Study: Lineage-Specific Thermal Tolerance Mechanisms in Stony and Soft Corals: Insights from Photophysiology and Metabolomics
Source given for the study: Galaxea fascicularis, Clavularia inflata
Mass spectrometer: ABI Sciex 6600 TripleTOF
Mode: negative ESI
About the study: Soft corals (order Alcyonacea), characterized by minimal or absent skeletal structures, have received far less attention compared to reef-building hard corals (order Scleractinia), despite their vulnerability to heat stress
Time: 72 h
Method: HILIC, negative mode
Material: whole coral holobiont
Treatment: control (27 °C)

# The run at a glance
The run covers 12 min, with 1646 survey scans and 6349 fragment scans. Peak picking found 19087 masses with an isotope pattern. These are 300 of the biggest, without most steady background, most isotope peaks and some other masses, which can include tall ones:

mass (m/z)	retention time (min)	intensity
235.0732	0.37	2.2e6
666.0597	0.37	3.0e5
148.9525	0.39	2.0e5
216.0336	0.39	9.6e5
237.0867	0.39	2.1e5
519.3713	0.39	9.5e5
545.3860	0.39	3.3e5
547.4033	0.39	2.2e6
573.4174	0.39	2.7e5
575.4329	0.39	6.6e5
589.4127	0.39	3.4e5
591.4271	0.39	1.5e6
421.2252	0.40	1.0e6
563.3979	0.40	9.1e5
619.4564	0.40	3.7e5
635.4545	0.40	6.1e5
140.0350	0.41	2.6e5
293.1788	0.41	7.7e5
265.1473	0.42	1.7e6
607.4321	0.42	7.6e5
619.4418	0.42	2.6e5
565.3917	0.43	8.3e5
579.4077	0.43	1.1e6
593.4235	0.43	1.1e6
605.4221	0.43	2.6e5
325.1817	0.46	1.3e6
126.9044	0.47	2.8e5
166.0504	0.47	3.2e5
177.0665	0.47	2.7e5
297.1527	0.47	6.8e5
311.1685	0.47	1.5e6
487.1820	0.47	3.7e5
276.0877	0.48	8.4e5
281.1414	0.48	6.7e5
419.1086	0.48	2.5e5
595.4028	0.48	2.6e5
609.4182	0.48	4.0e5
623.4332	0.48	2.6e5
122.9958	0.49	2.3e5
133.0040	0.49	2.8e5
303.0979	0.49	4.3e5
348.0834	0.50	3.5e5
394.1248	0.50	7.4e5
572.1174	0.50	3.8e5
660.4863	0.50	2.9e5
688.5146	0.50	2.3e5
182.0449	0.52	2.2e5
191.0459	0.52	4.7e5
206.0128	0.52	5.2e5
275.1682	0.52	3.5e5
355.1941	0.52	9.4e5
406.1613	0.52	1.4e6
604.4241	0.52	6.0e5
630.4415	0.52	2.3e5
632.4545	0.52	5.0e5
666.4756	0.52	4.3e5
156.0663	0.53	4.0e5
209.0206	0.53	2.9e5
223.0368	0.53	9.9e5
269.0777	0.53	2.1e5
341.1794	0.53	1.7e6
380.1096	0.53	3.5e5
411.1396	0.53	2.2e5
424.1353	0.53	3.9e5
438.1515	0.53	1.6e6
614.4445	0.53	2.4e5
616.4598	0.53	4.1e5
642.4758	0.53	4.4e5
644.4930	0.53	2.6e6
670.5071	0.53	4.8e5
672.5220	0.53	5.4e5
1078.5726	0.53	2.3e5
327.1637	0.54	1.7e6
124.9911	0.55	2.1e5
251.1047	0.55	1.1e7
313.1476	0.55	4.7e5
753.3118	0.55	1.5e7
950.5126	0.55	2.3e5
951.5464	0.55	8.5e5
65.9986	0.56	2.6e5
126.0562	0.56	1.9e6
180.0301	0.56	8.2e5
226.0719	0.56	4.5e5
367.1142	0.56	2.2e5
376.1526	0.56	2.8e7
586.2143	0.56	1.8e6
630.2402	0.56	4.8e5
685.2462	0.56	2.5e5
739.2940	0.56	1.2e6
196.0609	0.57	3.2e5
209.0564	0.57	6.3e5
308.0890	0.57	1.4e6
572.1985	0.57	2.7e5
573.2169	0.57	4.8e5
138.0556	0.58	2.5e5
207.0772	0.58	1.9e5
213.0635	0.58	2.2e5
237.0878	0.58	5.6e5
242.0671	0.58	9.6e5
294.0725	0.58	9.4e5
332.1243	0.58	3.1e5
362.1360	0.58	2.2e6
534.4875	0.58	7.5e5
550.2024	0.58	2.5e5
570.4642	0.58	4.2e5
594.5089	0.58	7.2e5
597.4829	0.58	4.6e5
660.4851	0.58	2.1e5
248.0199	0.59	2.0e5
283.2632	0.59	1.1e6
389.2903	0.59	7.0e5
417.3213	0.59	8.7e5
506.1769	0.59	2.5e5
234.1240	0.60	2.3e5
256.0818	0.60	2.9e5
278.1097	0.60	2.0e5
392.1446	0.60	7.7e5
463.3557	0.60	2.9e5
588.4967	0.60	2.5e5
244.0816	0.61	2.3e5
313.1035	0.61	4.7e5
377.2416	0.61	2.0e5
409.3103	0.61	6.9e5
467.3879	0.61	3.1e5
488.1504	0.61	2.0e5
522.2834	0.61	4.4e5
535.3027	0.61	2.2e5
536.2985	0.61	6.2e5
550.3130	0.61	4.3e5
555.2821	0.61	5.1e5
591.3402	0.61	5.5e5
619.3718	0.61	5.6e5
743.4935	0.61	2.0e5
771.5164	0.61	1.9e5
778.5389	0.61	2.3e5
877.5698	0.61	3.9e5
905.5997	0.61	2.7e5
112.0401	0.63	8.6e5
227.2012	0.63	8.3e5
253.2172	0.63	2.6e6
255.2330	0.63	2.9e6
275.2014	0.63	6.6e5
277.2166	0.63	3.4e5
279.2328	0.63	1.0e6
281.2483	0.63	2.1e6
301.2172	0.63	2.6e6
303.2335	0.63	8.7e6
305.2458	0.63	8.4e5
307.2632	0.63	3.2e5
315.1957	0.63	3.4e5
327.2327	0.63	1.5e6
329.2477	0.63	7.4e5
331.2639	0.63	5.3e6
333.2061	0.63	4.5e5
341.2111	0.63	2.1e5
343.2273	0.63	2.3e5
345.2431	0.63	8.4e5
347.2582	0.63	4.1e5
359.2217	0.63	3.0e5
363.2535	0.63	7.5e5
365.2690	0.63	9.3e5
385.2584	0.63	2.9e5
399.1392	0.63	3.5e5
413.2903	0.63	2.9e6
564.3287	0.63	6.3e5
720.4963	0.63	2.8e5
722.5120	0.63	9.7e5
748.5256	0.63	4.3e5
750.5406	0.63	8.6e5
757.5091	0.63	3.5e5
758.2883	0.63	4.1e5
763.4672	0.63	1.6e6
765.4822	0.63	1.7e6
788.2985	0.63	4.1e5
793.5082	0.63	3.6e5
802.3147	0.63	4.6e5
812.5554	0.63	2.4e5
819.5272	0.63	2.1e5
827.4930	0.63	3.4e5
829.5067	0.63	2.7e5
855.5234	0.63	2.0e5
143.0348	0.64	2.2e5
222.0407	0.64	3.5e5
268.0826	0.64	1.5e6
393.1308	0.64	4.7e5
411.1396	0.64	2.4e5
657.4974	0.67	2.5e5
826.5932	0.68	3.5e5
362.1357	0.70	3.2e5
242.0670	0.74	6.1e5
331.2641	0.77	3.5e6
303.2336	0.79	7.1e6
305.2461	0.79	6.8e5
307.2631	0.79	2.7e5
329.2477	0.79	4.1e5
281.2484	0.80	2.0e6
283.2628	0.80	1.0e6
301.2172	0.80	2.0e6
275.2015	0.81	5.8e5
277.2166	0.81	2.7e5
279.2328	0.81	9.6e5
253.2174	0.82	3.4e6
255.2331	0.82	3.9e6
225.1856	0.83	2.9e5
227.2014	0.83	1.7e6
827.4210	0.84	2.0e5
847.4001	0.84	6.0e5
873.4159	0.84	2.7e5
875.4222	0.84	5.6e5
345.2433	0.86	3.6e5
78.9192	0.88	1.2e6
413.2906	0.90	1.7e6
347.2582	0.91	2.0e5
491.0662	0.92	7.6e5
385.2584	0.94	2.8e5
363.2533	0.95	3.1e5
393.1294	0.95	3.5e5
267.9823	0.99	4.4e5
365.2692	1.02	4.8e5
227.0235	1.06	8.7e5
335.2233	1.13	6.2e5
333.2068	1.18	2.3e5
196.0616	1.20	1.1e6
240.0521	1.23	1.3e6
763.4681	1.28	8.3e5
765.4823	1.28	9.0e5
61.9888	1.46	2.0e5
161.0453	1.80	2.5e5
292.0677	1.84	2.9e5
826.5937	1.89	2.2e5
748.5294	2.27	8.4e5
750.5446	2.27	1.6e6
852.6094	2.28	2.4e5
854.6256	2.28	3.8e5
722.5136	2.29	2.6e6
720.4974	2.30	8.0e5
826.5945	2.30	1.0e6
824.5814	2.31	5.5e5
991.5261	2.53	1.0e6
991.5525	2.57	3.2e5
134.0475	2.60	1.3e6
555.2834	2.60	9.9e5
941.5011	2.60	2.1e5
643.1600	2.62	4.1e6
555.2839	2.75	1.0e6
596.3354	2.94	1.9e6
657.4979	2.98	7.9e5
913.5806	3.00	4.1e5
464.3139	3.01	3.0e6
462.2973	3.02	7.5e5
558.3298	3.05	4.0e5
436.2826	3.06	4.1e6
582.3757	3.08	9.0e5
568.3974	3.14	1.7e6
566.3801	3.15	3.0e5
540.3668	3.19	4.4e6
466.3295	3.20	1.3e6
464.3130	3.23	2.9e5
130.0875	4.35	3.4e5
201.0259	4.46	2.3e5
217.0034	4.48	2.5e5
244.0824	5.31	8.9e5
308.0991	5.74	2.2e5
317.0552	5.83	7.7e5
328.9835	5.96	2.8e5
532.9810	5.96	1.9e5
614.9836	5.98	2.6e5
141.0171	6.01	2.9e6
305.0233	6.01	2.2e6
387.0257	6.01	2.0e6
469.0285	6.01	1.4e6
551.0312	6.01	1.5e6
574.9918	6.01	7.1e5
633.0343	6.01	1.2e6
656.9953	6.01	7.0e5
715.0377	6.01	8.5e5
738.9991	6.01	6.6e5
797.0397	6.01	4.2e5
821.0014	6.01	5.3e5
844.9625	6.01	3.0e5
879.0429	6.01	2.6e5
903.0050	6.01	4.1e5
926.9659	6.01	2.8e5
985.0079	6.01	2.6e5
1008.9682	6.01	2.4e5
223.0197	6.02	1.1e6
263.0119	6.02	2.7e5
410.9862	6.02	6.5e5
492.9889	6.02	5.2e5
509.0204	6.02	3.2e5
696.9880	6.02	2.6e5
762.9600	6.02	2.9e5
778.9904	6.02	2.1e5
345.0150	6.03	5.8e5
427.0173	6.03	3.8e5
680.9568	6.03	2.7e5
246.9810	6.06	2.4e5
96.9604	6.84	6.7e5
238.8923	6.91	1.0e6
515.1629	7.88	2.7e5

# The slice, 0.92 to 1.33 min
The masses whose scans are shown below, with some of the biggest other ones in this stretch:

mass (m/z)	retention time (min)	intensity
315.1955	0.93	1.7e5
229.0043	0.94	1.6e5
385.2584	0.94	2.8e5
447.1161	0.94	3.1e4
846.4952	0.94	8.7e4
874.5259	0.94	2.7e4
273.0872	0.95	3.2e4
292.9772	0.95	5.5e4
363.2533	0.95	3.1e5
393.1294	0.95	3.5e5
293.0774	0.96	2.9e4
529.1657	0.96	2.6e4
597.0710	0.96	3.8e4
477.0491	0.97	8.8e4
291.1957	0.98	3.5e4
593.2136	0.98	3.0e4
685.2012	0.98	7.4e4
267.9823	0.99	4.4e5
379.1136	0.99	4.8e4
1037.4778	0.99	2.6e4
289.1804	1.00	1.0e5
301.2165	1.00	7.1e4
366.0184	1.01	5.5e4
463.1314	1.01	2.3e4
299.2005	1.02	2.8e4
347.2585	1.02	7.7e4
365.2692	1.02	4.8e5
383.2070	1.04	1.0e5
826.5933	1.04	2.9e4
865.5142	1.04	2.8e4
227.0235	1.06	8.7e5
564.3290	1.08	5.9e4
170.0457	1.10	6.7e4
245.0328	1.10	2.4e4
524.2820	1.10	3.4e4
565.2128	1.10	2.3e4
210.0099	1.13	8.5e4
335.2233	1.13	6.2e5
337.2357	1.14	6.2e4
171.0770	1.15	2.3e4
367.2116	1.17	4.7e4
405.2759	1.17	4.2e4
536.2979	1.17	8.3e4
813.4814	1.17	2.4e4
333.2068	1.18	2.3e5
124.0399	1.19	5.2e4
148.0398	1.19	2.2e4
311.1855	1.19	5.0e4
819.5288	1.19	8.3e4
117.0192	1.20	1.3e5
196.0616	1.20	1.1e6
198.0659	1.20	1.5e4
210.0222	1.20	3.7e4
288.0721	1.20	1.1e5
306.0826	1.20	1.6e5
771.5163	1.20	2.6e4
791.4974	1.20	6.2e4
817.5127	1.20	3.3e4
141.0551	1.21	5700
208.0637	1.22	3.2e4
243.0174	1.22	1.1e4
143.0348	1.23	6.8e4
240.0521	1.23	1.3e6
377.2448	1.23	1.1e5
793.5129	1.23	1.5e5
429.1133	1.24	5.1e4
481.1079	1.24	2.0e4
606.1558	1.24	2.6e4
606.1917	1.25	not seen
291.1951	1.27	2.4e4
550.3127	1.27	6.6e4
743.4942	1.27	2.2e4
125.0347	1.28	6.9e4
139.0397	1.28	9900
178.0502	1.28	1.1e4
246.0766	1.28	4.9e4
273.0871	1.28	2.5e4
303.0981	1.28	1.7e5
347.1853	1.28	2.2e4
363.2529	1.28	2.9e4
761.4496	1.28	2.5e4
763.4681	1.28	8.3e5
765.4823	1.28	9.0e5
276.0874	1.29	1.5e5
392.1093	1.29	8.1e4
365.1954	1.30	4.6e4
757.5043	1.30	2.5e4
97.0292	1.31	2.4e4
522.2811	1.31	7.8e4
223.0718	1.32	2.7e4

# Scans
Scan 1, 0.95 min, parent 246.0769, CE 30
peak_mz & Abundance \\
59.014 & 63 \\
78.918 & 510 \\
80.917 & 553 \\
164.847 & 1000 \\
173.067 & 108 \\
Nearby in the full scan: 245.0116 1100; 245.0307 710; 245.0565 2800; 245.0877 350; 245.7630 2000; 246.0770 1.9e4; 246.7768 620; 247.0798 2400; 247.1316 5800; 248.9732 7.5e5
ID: Best ion formula, uncertain: C13H12NO4-. Another ion of the same compound would help confirm this. Some main peaks are unassigned, so the spectrum may be mixed.

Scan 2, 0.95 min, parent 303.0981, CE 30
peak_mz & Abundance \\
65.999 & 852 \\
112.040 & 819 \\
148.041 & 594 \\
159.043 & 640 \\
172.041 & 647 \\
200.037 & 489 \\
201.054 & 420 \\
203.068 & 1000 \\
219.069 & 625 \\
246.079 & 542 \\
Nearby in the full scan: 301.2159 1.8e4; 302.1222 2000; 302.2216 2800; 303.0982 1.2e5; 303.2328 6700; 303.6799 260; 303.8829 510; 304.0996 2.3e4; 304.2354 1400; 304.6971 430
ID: Tentative formulas, best first: C15H15N2O5-, score 0.67. The first would be C15H16N2O5 as [M-H]-. If C15H15N2O5-: assigned ions: 246.079 C13H12NO4-, 203.068 C7H11N2O5-, 201.054 C12H9O3-, 172.041 C10H6NO2-, 159.043 C10H7O2-, 148.041 C8H6NO2-, 112.040 C5H6NO2-, 65.999 C3NO-.

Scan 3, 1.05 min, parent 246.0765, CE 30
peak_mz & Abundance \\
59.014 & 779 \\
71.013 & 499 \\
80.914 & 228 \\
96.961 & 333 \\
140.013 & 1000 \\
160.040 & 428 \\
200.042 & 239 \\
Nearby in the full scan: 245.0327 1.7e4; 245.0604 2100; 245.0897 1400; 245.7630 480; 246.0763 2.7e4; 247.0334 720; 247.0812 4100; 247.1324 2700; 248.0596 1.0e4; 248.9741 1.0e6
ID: Best ion formula, uncertain: C13H12NO4-. Another ion of the same compound would help confirm this.
Assigned peaks: 59.014 = C2H3O2- (loss of C11H9NO2) | 71.013 = C3H3O2- (loss of C10H9NO2) | 160.040 = C9H6NO2- (loss of C4H6O2)

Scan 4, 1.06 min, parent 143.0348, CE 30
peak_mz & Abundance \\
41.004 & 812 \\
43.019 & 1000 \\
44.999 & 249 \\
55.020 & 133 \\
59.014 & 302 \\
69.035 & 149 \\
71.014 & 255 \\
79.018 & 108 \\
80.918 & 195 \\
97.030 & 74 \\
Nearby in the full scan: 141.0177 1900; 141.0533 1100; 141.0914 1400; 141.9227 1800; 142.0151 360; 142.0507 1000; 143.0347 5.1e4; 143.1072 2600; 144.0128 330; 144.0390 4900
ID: Composition C6H7O4-; not identified further.
Assigned peaks: 41.004 = C2HO- (loss of C4H6O3) | 43.019 = C2H3O- (loss of C4H4O3) | 44.999 = CHO2- (loss of C5H6O2) | 55.020 = C3H3O- (loss of C3H4O3) | 59.014 = C2H3O2- (loss of C4H4O2) | 69.035 = C4H5O- (loss of C2H2O3) | 71.014 = C3H3O2- (loss of C3H4O2) | 79.018 = C5H3O- (loss of CH2O2 + H2O) | 97.030 = C5H5O2- (loss of CH2O2)

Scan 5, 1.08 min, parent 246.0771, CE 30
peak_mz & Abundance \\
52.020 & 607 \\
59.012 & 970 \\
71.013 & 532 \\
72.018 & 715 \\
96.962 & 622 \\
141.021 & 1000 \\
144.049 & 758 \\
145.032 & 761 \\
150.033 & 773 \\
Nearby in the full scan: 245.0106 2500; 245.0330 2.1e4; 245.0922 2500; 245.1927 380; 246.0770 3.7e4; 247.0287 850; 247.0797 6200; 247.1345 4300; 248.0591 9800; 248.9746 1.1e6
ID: Best ion formula, uncertain: C13H12NO4-. Another ion of the same compound would help confirm this.
Assigned peaks: 52.020 = C3H2N- (loss of C10H10O4) | 59.012 = C2H3O2- (loss of C11H9NO2) | 71.013 = C3H3O2- (loss of C10H9NO2)

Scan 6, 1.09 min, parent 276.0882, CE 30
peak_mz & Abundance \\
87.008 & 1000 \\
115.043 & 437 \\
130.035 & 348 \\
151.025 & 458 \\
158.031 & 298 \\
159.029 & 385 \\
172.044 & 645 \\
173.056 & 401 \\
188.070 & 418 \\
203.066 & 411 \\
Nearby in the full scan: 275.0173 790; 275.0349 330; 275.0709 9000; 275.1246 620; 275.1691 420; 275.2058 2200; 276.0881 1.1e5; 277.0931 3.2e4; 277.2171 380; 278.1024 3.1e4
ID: Best ion formula, uncertain: C14H14NO5-. This scan alone may not settle the call.
Assigned peaks: 87.008 = C3H3O3- (loss of C11H11NO2) | 159.029 = C6H7O5- (loss of C8H7N) | 188.070 = C11H10NO2- (loss of C3H4O3)

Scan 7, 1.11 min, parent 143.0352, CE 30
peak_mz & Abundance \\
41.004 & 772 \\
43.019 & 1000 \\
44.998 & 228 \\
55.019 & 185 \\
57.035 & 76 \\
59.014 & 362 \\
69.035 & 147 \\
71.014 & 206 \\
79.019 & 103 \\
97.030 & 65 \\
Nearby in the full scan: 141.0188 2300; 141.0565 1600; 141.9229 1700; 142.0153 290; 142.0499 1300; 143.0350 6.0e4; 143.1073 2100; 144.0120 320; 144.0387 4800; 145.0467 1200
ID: Composition C6H7O4-; not identified further.
Assigned peaks: 41.004 = C2HO- (loss of C4H6O3) | 43.019 = C2H3O- (loss of C4H4O3) | 44.998 = CHO2- (loss of C5H6O2) | 55.019 = C3H3O- (loss of C3H4O3) | 57.035 = C3H5O- (loss of C3H2O3) | 59.014 = C2H3O2- (loss of C4H4O2) | 69.035 = C4H5O- (loss of C2H2O3) | 71.014 = C3H3O2- (loss of C3H4O2) | 79.019 = C5H3O- (loss of CH2O2 + H2O) | 97.030 = C5H5O2- (loss of CH2O2)

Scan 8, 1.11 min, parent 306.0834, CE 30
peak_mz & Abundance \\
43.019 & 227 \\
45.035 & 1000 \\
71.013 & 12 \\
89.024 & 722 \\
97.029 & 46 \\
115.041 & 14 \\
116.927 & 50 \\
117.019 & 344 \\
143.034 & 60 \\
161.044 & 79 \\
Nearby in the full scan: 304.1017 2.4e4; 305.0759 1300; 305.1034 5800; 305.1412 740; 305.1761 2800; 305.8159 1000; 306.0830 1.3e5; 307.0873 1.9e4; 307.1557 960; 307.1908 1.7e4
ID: Best ion formula, uncertain: C11H16NO9-.
Assigned peaks: 43.019 = C2H3O- | 45.035 = C2H5O- | 89.024 = C3H5O3- | 97.029 = C5H5O2- | 117.019 = C4H5O4- (loss of C7H11NO5) | 143.034 = C6H7O4- (loss of C5H9NO5) | 161.044 = C6H9O5- (loss of C5H7NO4)

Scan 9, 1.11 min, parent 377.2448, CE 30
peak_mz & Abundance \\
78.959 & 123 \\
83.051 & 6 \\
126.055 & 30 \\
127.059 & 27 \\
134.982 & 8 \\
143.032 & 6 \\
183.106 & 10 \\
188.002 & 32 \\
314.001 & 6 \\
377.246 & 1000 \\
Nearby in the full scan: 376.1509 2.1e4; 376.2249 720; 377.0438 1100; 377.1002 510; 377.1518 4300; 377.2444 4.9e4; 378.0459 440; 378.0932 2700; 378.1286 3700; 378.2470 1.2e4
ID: Ion C19H38O5P-, likely [M-H]- of C19H39O5P; structure open. This scan alone may not settle the call.
Assigned peaks: 78.959 = O3P- | 83.051 = C5H7O- | 377.246 = C19H38O5P- (precursor)
Ranked candidates for C19H39O5P [M-H]-: CCCCCCCCCCCCCCCCOCC1COP(=O)(O)O1, p=11% | other, p=89%

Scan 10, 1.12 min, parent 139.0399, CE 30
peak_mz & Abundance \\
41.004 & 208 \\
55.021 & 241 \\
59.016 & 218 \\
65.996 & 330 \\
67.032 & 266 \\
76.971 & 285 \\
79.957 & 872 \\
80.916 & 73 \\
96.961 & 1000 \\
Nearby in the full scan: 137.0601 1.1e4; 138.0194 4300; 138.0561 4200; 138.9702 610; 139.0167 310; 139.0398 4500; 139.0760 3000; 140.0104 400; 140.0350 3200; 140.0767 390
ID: Best ion formula, uncertain: C7H7O3-. Some main peaks are unassigned, so the spectrum may be mixed.

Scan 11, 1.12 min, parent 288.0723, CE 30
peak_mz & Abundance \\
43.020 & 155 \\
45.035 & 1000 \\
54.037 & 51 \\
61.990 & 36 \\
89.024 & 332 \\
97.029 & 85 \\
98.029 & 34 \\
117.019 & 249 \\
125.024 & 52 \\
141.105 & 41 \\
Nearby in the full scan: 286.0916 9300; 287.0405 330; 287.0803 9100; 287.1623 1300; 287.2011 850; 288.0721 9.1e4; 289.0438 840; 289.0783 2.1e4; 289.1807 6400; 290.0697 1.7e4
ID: Best ion formula, uncertain: C11H14NO8-.
Assigned peaks: 43.020 = C2H3O- | 45.035 = C2H5O- | 89.024 = C3H5O3- (loss of C8H9NO5) | 97.029 = C5H5O2- (loss of C6H9NO6) | 117.019 = C4H5O4- (loss of C7H9NO4) | 125.024 = C6H5O3- (loss of C5H9NO5)

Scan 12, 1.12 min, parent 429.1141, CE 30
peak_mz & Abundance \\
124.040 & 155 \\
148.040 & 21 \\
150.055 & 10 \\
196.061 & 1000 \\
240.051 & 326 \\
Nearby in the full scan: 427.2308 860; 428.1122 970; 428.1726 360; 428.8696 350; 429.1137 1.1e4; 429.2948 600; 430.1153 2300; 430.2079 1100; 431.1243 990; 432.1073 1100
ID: Tentative formulas, best first: C17H21N2O11-, score 0.62. If C17H21N2O11-: peaks explained: 240.051 C10H10NO6-, 196.061 C9H10NO4-, 124.040 C6H6NO2-.

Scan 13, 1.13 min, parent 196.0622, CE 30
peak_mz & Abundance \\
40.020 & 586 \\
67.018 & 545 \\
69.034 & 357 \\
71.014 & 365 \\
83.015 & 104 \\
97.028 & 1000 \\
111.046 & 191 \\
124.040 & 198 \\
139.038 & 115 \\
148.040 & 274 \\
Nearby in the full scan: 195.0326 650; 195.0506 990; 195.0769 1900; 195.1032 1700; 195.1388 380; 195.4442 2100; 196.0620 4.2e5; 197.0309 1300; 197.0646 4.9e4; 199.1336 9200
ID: Ion C9H10NO4-, likely [M-H]- of C9H11NO4; structure open.
Assigned peaks: 40.020 = C2H2N- (loss of C7H8O4) | 67.018 = C4H3O- (loss of C5H7NO3) | 69.034 = C4H5O- (loss of C5H5NO3) | 71.014 = C3H3O2- (loss of C6H7NO2) | 83.015 = C4H3O2- (loss of C5H7NO2) | 97.028 = C5H5O2- (loss of C4H5NO2) | 111.046 = C6H7O2- (loss of C3H3NO2) | 124.040 = C6H6NO2- (loss of C3H4O2) | 139.038 = C7H7O3- (loss of C2H3NO) | 148.040 = C8H6NO2- (loss of CH4O2)

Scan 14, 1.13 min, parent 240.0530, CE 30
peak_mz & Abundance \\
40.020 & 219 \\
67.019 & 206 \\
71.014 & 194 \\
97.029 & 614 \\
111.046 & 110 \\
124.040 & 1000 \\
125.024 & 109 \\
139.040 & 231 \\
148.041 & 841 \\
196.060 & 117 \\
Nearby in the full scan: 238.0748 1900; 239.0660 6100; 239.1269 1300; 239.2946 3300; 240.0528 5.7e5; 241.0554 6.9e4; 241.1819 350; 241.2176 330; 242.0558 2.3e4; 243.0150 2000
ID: Ion C10H10NO6-, likely [M-H]- of C10H11NO6; structure open.
Assigned peaks: 40.020 = C2H2N- | 67.019 = C4H3O- (loss of C6H7NO5) | 71.014 = C3H3O2- (loss of C7H7NO4) | 97.029 = C5H5O2- (loss of C5H5NO4) | 111.046 = C6H7O2- (loss of C4H3NO4) | 124.040 = C6H6NO2- (loss of C4H4O4) | 125.024 = C6H5O3- (loss of C4H5NO3) | 139.040 = C7H7O3- (loss of C3H3NO3) | 148.041 = C8H6NO2- (loss of C2H4O4) | 196.060 = C9H10NO4- (loss of CO2)

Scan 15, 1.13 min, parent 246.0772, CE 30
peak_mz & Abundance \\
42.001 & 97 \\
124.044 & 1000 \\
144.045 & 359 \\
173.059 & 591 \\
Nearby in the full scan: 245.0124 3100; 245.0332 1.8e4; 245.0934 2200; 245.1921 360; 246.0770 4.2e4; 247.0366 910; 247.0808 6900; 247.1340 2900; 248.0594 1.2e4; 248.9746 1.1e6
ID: Best ion formula, uncertain: C13H12NO4-. Some main peaks are unassigned, so the spectrum may be mixed.

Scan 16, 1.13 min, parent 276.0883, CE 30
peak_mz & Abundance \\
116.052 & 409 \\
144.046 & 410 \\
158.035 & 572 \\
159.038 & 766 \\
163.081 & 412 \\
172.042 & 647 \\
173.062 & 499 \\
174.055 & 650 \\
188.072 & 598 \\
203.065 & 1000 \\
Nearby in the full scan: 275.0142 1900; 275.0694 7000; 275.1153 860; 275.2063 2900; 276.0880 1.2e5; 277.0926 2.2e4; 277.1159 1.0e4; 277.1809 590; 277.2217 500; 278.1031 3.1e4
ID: Mass differences fit C5H8O4 to 144.046.

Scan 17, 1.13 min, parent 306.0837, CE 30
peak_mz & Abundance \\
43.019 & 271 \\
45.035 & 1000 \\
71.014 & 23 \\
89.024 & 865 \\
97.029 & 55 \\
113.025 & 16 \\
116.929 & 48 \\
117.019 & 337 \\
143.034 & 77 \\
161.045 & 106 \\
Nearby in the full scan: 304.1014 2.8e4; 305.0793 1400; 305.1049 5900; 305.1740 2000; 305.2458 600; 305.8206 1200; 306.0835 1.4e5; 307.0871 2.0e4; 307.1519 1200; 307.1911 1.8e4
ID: Best ion formula, uncertain: C11H16NO9-.
Assigned peaks: 43.019 = C2H3O- | 45.035 = C2H5O- | 89.024 = C3H5O3- | 97.029 = C5H5O2- | 117.019 = C4H5O4- (loss of C7H11NO5) | 143.034 = C6H7O4- (loss of C5H9NO5) | 161.045 = C6H9O5- (loss of C5H7NO4)

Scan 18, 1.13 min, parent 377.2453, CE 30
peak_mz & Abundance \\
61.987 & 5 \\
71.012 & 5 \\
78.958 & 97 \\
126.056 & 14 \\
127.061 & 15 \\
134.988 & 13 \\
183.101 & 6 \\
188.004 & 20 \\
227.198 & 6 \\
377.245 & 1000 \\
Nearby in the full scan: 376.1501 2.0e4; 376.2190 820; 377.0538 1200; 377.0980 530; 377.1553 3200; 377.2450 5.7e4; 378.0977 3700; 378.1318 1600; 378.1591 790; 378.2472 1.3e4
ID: Ion C19H38O5P-, likely [M-H]- of C19H39O5P; structure open. This scan alone may not settle the call.
Assigned peaks: 71.012 = C3H3O2- | 78.958 = O3P- | 377.245 = C19H38O5P- (precursor)
Ranked candidates for C19H39O5P [M-H]-: CCCCCCCCCCCCCCCCOCC1COP(=O)(O)O1, p=11% | other, p=89%

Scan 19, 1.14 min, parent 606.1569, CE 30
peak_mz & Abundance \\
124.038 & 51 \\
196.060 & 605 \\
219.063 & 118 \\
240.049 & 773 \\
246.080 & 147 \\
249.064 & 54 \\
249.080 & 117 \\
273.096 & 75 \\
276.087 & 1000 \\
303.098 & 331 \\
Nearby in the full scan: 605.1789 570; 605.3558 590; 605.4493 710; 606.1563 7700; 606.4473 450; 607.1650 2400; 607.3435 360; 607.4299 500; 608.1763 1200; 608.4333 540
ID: Tentative formulas, best first: C24H33NO15P-, score 0.26.

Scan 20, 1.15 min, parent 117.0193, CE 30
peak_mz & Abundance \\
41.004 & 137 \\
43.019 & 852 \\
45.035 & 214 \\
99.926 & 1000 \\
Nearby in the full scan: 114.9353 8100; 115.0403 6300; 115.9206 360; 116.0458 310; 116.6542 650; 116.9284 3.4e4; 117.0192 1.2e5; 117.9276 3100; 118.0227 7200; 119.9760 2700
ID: Elutes with scan 8, whose fragments include this mass, so it may be a piece formed before the scan. From this scan alone: Ion C4H5O4-, likely [M-H]- of C4H6O4; structure open.
Assigned peaks: 41.004 = C2HO- (loss of C2H4O3) | 43.019 = C2H3O- (loss of C2H2O3) | 45.035 = C2H5O- (loss of C2O3)
Ranked candidates for C4H6O4 [M-H]-: 2-ethoxy-2-oxoacetic acid, CCOC(=O)C(=O)O, p=36% | other, p=64%

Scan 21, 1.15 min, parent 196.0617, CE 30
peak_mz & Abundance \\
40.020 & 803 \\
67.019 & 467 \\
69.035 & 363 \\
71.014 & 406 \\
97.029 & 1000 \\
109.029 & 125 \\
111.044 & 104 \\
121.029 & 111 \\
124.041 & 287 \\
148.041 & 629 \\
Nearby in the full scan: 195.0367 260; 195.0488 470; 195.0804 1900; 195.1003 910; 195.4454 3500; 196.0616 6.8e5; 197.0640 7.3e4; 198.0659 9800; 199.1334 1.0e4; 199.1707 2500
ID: Elutes with scan 14, which has this ion among its fragments, so it may be a piece formed before the scan. Without that clue: Composition C9H10NO4-; not identified further.
Assigned peaks: 40.020 = C2H2N- (loss of C7H8O4) | 67.019 = C4H3O- (loss of C5H7NO3) | 69.035 = C4H5O- (loss of C5H5NO3) | 71.014 = C3H3O2- (loss of C6H7NO2) | 97.029 = C5H5O2- (loss of C4H5NO2) | 109.029 = C6H5O2- (loss of C3H5NO2) | 111.044 = C6H7O2- (loss of C3H3NO2) | 121.029 = C7H5O2- (loss of C2H5NO2) | 124.041 = C6H6NO2- (loss of C3H4O2) | 148.041 = C8H6NO2- (loss of CH4O2)

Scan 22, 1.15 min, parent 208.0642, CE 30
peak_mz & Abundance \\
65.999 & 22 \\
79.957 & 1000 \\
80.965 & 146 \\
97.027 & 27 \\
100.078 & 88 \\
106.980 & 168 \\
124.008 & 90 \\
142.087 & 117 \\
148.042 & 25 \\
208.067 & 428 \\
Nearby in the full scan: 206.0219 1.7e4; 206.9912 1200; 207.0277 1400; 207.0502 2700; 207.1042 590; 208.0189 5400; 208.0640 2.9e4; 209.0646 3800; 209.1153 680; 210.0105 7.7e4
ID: Ion C7H14NO4S-, likely [M-H]- of C7H15NO4S; structure open.
Assigned peaks: 80.965 = HO3S- (loss of C7H13NO) | 100.078 = C5H10NO- (loss of C2H4O3S) | 106.980 = C2H3O3S- (loss of C5H11NO) | 124.008 = C2H6NO3S- (loss of C5H8O) | 142.087 = C7H12NO2- (loss of H2O2S)

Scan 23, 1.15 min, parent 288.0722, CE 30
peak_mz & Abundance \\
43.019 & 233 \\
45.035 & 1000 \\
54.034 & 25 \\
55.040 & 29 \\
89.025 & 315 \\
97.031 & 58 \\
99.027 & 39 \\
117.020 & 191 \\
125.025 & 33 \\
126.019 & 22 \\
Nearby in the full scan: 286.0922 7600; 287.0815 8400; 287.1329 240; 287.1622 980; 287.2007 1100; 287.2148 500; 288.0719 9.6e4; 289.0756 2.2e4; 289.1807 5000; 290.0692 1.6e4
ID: Best ion formula, uncertain: C11H14NO8-.
Assigned peaks: 43.019 = C2H3O- | 45.035 = C2H5O- | 89.025 = C3H5O3- (loss of C8H9NO5) | 117.020 = C4H5O4- (loss of C7H9NO4)

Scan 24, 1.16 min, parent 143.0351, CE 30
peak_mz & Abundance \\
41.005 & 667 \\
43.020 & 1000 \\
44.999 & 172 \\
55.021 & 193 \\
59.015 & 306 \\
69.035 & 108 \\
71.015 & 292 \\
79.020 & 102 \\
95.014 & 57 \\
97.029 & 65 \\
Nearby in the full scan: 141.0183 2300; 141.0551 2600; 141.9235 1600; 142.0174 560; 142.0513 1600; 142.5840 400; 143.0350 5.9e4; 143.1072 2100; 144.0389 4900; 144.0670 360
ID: Composition C6H7O4-; not identified further.
Assigned peaks: 41.005 = C2HO- (loss of C4H6O3) | 43.020 = C2H3O- (loss of C4H4O3) | 44.999 = CHO2- (loss of C5H6O2) | 59.015 = C2H3O2- (loss of C4H4O2) | 69.035 = C4H5O- (loss of C2H2O3) | 71.015 = C3H3O2- (loss of C3H4O2) | 79.020 = C5H3O- (loss of CH2O2 + H2O) | 95.014 = C5H3O2- (loss of CH4O2) | 97.029 = C5H5O2- (loss of CH2O2)

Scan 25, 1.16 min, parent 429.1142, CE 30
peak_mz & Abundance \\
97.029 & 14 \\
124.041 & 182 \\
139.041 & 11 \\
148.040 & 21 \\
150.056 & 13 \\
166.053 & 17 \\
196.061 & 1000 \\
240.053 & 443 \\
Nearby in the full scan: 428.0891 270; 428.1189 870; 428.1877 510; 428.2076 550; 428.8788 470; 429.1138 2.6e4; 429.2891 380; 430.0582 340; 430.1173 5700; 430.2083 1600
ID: Tentative formulas, best first: C17H21N2O11-, score 0.63. If C17H21N2O11-: assigned ions: 240.053 C10H10NO6-, 196.061 C9H10NO4-, 124.041 C6H6NO2-.

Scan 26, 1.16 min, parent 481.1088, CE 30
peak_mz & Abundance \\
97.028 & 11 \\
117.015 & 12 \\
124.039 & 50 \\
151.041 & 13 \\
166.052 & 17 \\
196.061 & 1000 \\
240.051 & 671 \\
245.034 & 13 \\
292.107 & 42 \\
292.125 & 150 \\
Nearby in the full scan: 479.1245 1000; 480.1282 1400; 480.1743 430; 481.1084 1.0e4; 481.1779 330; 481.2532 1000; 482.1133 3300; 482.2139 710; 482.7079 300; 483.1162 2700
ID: Comes out with scan 14, and together they fit one molecule, C10H11NO6, as [M-H]- there and [2M-H]- here. Going by this scan only: Possibly a dimer of the ion at 240.051.

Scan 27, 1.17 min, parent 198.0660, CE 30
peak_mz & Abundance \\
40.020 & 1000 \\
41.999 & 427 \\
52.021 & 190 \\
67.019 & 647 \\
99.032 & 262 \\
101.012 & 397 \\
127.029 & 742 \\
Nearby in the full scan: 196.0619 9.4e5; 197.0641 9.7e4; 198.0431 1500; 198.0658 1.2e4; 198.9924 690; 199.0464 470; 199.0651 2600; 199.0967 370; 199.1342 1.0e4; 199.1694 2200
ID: Low-mass fragments fit 40.020 C2H2N-. Tentative formulas, best first: C11H8N3O-, score 0.33.

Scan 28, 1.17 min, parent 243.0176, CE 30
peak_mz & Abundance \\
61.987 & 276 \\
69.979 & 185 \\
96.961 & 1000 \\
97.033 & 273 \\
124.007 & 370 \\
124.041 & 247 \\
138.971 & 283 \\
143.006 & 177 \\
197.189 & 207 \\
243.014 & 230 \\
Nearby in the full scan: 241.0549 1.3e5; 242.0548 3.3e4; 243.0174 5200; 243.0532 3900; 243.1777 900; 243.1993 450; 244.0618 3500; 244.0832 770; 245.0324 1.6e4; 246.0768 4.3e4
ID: Best ion formula, uncertain: C6H11O8S-. Another ion of the same compound would help confirm this. The spectrum may be mixed.

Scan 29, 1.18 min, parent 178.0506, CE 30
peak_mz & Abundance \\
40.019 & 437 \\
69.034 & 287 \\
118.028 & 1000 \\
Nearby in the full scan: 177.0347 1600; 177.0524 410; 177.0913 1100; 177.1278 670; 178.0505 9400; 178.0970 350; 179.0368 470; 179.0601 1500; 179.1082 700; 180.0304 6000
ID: Composition C9H8NO3-; not identified further. Some main peaks are unassigned, so the spectrum may be mixed.

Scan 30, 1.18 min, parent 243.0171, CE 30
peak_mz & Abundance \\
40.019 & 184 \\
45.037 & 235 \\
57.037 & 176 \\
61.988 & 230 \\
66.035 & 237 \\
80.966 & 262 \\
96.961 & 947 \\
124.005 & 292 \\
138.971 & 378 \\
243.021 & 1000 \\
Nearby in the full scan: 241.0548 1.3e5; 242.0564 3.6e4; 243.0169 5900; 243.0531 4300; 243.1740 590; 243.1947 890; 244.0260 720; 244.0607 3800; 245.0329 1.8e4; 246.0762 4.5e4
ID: Mass differences fit C6H10O4 to 96.961. Low-mass fragments fit 66.035 C4H4N-, 40.019 C2H2N-. The spectrum may be mixed.

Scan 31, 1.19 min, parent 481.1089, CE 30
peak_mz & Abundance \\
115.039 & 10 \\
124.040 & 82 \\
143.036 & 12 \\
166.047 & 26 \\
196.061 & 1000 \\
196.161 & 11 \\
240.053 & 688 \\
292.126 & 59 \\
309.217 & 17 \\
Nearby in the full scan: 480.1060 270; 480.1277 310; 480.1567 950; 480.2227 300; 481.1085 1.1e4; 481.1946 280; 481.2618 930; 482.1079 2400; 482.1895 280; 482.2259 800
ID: Appears at about the same time as scan 14, and together they fit one molecule, C10H11NO6, as [M-H]- there and [2M-H]- here. Going by this scan only: Possibly a dimer of the ion at 240.053.

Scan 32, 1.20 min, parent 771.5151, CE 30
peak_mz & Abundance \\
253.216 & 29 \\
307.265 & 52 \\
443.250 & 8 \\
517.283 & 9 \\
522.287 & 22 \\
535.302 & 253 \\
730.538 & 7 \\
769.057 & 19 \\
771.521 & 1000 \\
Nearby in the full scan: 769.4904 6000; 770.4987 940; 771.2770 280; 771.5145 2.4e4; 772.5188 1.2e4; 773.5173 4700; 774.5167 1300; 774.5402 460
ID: Ion C42H76O10P-, likely [M-H]- of C42H77O10P; structure open. This scan alone may not settle the call.
Assigned peaks: 253.216 = C16H29O2- | 307.265 = C20H35O2- | 535.302 = C26H48O9P- | 771.521 = C42H76O10P- (precursor)

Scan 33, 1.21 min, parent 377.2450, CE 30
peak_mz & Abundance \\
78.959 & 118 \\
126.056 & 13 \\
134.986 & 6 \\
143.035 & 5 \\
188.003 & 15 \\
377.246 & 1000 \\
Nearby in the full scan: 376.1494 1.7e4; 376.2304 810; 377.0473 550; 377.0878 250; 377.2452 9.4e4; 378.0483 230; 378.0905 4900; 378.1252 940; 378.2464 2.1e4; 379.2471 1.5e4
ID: Ion C19H38O5P-, likely [M-H]- of C19H39O5P; structure open. This scan alone may not settle the call.
Assigned peaks: 78.959 = O3P- | 134.986 = C3H4O4P- | 377.246 = C19H38O5P- (precursor)
Ranked candidates for C19H39O5P [M-H]-: CCCCCCCCCCCCCCCCOCC1COP(=O)(O)O1, p=11% | other, p=89%

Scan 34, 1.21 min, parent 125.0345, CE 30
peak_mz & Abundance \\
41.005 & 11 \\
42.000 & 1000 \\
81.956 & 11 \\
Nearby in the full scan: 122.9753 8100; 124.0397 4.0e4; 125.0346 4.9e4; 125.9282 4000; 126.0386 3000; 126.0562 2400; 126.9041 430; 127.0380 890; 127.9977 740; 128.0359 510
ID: Composition C5H5N2O2-; not identified further.
Assigned peaks: 42.000 = CNO- (loss of C4H5NO)
Ranked candidates for C5H6N2O2 [M-H]-: Thymine, Cc1cnc(O)nc1O, p=21% | other, p=79%

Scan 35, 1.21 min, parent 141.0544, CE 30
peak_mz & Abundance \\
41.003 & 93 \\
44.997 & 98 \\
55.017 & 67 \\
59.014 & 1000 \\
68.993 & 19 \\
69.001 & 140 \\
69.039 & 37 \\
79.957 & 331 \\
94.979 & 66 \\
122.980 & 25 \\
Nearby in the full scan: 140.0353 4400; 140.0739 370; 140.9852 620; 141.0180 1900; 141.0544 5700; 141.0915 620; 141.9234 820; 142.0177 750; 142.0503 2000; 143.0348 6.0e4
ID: Ion C7H9O3-, likely [M-H]- of C7H10O3; structure open.
Assigned peaks: 41.003 = C2HO- (loss of C5H8O2) | 44.997 = CHO2- (loss of C6H8O) | 55.017 = C3H3O- (loss of C4H6O2) | 59.014 = C2H3O2- (loss of C5H6O)

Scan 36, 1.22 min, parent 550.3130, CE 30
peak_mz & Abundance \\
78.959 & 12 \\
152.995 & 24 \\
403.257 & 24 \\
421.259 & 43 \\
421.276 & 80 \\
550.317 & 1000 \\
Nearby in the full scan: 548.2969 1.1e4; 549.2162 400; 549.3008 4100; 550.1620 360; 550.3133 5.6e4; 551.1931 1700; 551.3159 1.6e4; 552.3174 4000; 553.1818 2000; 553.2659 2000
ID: Best ion formula, uncertain: C26H49NO9P-.

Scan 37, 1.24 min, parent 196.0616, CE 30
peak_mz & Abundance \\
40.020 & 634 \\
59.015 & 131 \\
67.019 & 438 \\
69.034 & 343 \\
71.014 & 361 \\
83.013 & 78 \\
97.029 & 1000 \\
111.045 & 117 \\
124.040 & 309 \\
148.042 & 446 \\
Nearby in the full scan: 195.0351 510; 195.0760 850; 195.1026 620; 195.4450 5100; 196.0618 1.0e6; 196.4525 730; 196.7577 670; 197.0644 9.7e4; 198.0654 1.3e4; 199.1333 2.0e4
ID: Comes out with scan 14, which has this ion among its fragments, so it may be a piece formed before the scan. Going by this scan only: Composition C9H10NO4-; not identified further.
Assigned peaks: 40.020 = C2H2N- (loss of C7H8O4) | 59.015 = C2H3O2- (loss of C7H7NO2) | 67.019 = C4H3O- (loss of C5H7NO3) | 69.034 = C4H5O- (loss of C5H5NO3) | 71.014 = C3H3O2- (loss of C6H7NO2) | 83.013 = C4H3O2- (loss of C5H7NO2) | 97.029 = C5H5O2- (loss of C4H5NO2) | 111.045 = C6H7O2- (loss of C3H3NO2) | 124.040 = C6H6NO2- (loss of C3H4O2) | 148.042 = C8H6NO2- (loss of CH4O2)

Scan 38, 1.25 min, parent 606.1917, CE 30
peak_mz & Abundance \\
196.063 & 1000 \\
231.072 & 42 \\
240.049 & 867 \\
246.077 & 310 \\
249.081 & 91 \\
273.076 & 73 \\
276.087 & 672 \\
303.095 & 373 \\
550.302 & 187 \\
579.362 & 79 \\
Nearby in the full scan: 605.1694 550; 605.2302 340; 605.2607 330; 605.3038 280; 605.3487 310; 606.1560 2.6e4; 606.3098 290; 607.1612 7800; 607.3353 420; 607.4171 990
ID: Tentative formulas, best first: C20H37N3O16P-, score 0.16.

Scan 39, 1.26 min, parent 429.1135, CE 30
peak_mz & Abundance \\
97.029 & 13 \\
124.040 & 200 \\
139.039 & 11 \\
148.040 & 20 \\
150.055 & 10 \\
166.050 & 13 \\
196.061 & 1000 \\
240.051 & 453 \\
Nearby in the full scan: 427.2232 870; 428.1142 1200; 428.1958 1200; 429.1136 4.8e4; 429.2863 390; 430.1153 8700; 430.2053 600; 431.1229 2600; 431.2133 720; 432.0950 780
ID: Tentative formulas, best first: C17H21N2O11-, score 0.65. The first would be C17H22N2O11 as [M-H]-. If C17H21N2O11-: assigned ions: 240.051 C10H10NO6-, 196.061 C9H10NO4-, 124.040 C6H6NO2-.

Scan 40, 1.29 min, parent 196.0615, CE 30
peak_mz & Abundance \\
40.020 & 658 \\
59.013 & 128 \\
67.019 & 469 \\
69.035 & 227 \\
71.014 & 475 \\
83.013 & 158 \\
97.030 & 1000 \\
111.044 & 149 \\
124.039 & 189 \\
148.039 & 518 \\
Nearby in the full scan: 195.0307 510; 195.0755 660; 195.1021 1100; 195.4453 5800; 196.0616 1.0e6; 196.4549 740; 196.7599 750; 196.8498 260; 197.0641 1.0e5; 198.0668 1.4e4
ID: Elutes with scan 14, which has this ion among its fragments, so it may be a piece broken off in the ion source. From this scan alone: Composition C9H10NO4-; not identified further.
Assigned peaks: 40.020 = C2H2N- (loss of C7H8O4) | 59.013 = C2H3O2- (loss of C7H7NO2) | 67.019 = C4H3O- (loss of C5H7NO3) | 69.035 = C4H5O- (loss of C5H5NO3) | 71.014 = C3H3O2- (loss of C6H7NO2) | 83.013 = C4H3O2- (loss of C5H7NO2) | 97.030 = C5H5O2- (loss of C4H5NO2) | 111.044 = C6H7O2- (loss of C3H3NO2) | 124.039 = C6H6NO2- (loss of C3H4O2) | 148.039 = C8H6NO2- (loss of CH4O2)

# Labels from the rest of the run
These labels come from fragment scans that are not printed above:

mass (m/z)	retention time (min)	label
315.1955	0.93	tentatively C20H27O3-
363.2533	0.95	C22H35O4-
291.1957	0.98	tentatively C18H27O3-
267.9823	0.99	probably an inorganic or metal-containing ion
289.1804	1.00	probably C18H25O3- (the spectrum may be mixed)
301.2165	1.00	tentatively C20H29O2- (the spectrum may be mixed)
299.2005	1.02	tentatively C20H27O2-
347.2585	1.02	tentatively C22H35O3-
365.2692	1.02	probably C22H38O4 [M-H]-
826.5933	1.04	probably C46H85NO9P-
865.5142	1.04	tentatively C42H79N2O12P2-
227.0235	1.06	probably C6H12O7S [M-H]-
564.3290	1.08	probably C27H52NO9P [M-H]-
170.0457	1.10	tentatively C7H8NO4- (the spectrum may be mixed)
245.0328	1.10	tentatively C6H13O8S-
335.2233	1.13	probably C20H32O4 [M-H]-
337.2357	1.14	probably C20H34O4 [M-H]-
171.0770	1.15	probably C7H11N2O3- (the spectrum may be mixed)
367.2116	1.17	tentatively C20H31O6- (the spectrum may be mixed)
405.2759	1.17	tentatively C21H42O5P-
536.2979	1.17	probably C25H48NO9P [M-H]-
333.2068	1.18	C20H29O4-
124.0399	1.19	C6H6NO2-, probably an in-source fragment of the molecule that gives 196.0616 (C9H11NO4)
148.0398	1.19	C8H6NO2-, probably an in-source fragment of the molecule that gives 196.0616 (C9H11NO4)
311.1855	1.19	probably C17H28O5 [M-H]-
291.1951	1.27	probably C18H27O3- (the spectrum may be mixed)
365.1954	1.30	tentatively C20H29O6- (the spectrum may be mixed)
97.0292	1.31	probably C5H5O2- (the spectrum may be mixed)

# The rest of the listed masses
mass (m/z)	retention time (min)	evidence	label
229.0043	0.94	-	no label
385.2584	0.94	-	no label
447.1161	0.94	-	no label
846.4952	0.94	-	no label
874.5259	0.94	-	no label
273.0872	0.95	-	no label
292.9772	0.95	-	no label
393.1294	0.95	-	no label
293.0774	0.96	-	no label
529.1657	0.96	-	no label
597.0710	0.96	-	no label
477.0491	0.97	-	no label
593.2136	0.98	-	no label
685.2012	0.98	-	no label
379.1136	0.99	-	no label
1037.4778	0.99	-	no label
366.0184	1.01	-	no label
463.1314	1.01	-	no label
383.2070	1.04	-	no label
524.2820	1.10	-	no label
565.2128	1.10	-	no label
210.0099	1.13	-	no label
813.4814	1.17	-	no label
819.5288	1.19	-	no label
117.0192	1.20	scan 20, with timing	C4H5O4-, probably an in-source fragment of the molecule that gives 306.0826 (tentatively C11H16NO9-)
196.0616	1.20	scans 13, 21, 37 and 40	probably C9H11NO4 [M-H]-
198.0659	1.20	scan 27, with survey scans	probably an isotope peak of 196.0616
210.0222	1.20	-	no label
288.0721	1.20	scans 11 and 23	tentatively C11H14NO8-
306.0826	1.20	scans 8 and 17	tentatively C11H16NO9-
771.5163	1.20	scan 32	probably C42H77O10P [M-H]-
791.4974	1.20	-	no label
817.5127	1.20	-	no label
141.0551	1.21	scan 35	probably C7H10O3 [M-H]-
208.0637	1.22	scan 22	probably C7H15NO4S [M-H]-
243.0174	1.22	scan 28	tentatively C6H11O8S- (the spectrum may be mixed)
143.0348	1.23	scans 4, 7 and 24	C6H7O4-
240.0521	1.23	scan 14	probably C10H11NO6 [M-H]-
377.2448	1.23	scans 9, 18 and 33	probably C19H39O5P [M-H]-
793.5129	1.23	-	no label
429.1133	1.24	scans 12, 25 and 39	no label
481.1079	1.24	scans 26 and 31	no label
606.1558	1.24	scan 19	no label
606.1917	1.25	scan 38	no label
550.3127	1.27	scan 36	tentatively C26H49NO9P-
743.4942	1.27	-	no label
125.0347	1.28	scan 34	C5H5N2O2-
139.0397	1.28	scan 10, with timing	C7H7O3-, probably an in-source fragment of the molecule that gives 196.0616 (C9H11NO4)
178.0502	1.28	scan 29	probably C9H8NO3- (the spectrum may be mixed)
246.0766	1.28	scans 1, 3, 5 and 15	tentatively C13H12NO4- (the spectrum may be mixed)
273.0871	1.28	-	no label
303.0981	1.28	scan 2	no label
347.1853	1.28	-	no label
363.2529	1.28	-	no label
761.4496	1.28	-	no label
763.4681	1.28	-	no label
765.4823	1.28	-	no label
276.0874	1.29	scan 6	tentatively C14H14NO5-
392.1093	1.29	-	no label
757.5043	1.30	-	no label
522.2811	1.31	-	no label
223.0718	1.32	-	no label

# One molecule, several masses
- At 1.20 min, 4 masses probably come from one molecule, C9H11NO4: 196.0616 [M-H]-, 124.0399 fragment, 139.0397 fragment and 148.0398 fragment.